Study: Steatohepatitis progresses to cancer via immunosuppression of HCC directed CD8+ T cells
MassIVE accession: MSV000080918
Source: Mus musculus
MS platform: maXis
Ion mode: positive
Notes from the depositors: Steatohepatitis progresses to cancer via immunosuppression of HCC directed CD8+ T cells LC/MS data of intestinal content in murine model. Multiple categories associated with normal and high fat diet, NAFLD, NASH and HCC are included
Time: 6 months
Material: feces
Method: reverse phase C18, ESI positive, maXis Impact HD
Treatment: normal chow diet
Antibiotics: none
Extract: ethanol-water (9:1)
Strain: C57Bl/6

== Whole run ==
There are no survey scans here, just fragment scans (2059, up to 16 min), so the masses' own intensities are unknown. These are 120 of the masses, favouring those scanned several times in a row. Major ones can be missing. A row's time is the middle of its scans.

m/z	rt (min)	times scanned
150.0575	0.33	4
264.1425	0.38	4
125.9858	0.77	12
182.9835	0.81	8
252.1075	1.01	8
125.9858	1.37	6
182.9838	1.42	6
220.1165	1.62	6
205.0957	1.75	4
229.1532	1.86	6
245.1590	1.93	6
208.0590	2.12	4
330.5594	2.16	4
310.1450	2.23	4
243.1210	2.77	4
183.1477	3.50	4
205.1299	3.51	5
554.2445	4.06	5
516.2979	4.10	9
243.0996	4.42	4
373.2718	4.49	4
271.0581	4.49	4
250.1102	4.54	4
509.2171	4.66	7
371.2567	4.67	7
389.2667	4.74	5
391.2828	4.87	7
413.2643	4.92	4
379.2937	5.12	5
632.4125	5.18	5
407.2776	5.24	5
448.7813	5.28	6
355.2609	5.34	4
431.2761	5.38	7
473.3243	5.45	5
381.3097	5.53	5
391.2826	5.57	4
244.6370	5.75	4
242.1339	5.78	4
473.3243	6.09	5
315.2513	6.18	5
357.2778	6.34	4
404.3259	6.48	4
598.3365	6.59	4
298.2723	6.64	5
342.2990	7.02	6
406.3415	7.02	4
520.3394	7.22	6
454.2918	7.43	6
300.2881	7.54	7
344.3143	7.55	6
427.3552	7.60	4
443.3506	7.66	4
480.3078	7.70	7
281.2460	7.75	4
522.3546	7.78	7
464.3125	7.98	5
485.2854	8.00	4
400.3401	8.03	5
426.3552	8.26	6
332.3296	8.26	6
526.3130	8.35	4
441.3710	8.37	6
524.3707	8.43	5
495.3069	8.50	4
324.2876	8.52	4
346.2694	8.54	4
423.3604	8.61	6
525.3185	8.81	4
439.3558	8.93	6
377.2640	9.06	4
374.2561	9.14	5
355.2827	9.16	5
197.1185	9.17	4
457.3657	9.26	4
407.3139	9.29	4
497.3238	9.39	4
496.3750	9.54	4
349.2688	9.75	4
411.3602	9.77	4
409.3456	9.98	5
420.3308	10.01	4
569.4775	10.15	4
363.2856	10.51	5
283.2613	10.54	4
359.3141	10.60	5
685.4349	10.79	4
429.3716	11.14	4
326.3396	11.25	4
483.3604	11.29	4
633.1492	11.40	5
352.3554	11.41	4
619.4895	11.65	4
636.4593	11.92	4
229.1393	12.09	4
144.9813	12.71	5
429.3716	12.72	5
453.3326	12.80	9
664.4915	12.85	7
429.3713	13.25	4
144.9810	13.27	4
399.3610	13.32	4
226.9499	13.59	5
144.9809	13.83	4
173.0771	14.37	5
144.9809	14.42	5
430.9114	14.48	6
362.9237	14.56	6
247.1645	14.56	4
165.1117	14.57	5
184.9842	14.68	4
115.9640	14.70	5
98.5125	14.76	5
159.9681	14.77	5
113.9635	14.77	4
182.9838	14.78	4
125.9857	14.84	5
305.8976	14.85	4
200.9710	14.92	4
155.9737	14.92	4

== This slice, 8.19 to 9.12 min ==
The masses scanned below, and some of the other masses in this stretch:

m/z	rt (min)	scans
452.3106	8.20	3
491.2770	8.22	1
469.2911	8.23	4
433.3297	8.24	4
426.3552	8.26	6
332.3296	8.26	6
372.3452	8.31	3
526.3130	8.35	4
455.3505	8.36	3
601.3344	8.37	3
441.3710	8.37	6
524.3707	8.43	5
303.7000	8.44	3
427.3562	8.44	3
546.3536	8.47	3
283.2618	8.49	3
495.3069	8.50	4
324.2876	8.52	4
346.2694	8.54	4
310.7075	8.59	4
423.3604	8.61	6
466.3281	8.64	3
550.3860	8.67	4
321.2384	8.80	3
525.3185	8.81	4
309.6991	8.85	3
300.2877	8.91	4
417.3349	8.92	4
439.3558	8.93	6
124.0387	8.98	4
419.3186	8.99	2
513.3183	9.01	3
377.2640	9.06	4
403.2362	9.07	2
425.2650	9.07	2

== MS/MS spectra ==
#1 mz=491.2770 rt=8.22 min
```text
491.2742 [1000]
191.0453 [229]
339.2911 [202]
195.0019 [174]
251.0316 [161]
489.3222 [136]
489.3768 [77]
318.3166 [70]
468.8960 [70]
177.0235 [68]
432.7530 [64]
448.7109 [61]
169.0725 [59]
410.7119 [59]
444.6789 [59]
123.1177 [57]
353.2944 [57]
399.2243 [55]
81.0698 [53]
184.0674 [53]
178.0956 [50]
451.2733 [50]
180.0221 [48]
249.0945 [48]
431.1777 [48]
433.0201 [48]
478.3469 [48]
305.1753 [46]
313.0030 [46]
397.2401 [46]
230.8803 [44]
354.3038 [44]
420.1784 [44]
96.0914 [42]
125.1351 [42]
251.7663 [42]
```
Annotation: Fragments with one fitting formula: 123.1177 C9H15+, 81.0698 C6H9+.

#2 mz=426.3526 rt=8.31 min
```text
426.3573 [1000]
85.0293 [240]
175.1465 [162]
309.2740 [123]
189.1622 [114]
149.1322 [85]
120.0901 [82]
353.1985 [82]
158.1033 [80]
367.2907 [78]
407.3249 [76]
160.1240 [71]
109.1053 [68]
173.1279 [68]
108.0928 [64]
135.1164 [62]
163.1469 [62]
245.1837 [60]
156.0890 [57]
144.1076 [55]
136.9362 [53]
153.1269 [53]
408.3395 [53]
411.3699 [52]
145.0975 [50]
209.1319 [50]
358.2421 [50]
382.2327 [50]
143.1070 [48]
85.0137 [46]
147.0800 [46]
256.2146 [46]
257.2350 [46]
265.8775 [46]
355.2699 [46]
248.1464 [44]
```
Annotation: Fragments with one fitting formula: 149.1322 C11H17+, 143.1070 C8H15O2+, 135.1164 C10H15+, 85.0293 C4H5O2+.

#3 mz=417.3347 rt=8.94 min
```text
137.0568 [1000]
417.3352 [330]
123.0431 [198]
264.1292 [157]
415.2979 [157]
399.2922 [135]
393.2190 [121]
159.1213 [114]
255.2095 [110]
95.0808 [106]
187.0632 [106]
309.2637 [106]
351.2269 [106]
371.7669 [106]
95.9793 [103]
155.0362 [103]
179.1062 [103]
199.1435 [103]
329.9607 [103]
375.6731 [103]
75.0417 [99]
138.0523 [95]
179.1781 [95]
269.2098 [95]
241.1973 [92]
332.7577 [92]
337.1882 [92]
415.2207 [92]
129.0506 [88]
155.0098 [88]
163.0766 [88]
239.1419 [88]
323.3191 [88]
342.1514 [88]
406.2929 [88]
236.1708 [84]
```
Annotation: Best ion formula, uncertain: C27H45O3+. Much of the strong signal is not assigned to this ion.

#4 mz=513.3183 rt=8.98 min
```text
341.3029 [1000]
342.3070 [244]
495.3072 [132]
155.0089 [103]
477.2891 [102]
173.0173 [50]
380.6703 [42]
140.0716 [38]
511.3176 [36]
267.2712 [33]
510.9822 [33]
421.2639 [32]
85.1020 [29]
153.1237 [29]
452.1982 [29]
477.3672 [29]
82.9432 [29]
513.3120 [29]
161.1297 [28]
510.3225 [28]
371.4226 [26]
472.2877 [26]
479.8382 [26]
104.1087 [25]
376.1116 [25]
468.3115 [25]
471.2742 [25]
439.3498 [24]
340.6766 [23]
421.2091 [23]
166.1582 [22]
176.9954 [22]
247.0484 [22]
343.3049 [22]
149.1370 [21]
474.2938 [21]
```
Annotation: Tentatively the lipid LPG 18:0 (C24H49O9P, [M+H]+). This scan alone may not settle the call. (p = 0.67).
Fragment ions:
  341.3029 C21H41O3+
  495.3072 C24H48O8P+ (loss of H2O)

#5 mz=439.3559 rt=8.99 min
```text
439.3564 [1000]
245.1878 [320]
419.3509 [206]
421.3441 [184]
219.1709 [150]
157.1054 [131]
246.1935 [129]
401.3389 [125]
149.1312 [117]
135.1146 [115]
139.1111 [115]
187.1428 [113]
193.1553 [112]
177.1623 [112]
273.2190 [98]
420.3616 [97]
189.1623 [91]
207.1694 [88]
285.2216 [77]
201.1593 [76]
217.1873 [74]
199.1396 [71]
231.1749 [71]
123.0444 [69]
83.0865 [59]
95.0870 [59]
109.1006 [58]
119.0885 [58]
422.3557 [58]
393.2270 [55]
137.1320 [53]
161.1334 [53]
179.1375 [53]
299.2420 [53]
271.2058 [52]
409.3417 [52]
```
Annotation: Best ion formula, uncertain: C30H47O2+. This scan alone may not settle the call.

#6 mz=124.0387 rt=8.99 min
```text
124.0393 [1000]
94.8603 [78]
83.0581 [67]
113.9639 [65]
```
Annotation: Best ion formula, uncertain: C6H6NO2+.

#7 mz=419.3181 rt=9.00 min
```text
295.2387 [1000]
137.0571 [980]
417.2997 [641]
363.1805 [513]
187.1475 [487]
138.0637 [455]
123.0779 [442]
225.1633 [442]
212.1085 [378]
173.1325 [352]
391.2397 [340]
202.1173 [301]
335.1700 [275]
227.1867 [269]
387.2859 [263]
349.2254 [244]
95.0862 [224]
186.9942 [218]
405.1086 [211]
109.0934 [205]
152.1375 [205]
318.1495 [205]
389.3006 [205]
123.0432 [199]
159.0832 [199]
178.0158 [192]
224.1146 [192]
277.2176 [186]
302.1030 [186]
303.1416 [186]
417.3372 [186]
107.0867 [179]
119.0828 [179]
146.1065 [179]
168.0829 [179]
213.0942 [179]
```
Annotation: Fragments with one fitting formula: 173.1325 C13H17+, 95.0862 C7H11+.

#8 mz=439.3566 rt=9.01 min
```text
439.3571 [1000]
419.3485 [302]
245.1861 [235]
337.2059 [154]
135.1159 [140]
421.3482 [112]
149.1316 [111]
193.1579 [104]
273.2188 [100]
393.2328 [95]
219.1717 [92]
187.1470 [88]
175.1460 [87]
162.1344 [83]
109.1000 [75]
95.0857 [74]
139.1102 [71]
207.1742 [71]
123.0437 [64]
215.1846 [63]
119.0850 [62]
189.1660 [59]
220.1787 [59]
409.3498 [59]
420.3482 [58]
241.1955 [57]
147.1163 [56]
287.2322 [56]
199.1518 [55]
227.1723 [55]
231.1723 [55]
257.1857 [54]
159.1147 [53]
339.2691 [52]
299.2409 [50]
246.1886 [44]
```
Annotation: Best ion formula, uncertain: C30H47O2+.

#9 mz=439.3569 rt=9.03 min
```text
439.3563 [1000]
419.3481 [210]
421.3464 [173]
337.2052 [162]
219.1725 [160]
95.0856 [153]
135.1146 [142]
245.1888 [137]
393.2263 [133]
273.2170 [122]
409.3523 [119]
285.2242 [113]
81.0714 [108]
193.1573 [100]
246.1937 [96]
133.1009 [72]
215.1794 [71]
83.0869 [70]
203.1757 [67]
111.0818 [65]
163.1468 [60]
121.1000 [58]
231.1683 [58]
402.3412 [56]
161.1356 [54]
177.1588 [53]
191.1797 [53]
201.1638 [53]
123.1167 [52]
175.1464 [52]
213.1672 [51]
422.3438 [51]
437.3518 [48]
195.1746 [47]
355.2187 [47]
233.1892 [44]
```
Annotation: Best ion formula, uncertain: C30H47O2+. This scan alone may not settle the call.

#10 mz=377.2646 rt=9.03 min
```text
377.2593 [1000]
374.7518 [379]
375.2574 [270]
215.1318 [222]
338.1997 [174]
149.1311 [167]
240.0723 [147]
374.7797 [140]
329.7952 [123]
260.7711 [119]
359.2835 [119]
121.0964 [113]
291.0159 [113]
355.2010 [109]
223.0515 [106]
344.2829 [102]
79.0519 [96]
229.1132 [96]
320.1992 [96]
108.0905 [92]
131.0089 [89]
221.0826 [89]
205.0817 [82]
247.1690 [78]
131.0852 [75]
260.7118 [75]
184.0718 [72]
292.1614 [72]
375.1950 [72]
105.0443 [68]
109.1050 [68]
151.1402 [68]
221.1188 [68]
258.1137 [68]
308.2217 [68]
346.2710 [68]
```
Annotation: Fragments with one fitting formula: 131.0852 C10H11+, 121.0964 C4H13N2O2+, 105.0443 C6H5N2+.

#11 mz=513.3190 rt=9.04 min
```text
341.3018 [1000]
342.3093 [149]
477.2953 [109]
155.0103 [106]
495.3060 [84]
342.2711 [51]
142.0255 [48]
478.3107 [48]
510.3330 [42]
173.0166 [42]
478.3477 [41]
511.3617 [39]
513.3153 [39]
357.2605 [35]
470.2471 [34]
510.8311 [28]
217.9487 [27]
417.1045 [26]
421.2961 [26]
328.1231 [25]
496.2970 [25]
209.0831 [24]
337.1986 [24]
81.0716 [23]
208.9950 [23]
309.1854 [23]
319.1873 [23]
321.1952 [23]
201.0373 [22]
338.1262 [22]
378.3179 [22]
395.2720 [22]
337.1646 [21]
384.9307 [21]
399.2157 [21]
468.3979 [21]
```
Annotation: Ion formula C24H50O9P+; adduct and structure open. This scan alone may not settle the call.

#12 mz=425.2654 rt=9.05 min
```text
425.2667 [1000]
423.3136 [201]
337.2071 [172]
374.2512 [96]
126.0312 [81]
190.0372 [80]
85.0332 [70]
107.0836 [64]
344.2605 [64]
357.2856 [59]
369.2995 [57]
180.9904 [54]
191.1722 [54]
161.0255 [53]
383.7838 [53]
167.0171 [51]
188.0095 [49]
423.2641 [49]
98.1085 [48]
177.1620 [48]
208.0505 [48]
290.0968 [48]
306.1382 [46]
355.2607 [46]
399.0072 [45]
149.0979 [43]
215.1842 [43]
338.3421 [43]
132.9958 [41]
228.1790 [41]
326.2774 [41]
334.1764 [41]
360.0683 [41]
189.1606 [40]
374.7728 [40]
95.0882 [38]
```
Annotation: Best ion formula, uncertain: C20H42O7P+. This scan alone may not settle the call.

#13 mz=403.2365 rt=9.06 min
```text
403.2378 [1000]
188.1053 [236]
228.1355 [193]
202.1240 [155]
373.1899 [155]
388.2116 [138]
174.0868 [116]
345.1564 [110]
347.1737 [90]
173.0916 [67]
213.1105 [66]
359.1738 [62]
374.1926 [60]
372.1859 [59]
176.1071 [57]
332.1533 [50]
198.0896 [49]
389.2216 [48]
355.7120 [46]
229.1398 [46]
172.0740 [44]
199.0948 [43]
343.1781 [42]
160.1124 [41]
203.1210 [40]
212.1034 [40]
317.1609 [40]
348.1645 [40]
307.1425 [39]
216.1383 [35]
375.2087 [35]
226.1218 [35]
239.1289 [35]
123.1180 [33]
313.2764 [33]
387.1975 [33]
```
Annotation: Best ion formula, uncertain: C26H31N2O2+. This scan alone may not settle the call.

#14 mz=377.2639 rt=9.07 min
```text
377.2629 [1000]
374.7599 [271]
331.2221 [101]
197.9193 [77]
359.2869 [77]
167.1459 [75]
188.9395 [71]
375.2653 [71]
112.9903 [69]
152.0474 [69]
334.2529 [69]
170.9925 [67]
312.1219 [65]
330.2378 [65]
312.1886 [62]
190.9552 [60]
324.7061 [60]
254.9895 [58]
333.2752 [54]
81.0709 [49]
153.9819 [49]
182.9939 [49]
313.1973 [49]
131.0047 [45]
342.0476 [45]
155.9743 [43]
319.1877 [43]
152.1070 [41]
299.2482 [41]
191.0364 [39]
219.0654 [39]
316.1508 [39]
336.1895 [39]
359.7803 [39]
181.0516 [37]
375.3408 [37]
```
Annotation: Neutral losses: CO2 to 333.2752, C2H6O to 331.2221. Fragments with one fitting formula: 81.0709 C6H9+.

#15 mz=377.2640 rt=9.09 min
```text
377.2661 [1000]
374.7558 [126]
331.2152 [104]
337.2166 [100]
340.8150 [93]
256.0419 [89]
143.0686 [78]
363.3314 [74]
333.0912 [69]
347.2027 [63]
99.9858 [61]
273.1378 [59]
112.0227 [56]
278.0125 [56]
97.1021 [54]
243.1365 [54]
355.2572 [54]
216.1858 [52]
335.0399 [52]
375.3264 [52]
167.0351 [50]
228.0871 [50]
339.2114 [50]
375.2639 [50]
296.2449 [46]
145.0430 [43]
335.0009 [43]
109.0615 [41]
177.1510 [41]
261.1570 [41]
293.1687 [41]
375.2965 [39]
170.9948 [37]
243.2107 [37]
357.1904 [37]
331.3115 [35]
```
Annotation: Best ion formula, uncertain: C21H38NaO4+. This scan alone may not settle the call.

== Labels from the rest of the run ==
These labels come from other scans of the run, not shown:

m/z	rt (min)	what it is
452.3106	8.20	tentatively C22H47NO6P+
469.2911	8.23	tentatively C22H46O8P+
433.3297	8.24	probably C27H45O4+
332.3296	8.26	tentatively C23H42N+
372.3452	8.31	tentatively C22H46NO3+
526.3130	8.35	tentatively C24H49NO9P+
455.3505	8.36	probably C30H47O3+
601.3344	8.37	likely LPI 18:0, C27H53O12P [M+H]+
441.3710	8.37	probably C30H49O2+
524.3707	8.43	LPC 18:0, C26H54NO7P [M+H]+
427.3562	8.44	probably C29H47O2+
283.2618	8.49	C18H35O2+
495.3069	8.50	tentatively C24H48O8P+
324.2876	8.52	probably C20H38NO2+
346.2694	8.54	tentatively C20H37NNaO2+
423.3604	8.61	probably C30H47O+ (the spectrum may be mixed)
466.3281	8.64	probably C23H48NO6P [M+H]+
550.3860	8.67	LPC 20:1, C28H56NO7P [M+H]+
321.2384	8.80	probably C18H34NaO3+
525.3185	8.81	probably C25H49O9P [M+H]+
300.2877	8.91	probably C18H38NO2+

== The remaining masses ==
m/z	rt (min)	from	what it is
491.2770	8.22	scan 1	unknown
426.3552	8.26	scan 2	unknown
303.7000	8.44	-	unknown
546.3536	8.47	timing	probably [M+Na]+ of the molecule that gives 524.3707 (LPC 18:0)
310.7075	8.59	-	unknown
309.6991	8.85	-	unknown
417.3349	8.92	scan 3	tentatively C27H45O3+ (the spectrum may be mixed)
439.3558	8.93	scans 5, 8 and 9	tentatively C30H47O2+
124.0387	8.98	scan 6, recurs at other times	tentatively C6H6NO2+ (perhaps background, or a peak's tail)
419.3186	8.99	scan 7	unknown
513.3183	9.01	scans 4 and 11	tentatively LPG 18:0, C24H49O9P [M+H]+
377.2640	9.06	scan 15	tentatively C21H38NaO4+
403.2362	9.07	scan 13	tentatively C26H31N2O2+
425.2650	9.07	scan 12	tentatively C20H42O7P+

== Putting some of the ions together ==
- At 8.43 min, 2 masses probably come from one molecule, LPC 18:0 (C26H54NO7P): 524.3707 [M+H]+ and 546.3536 [M+Na]+.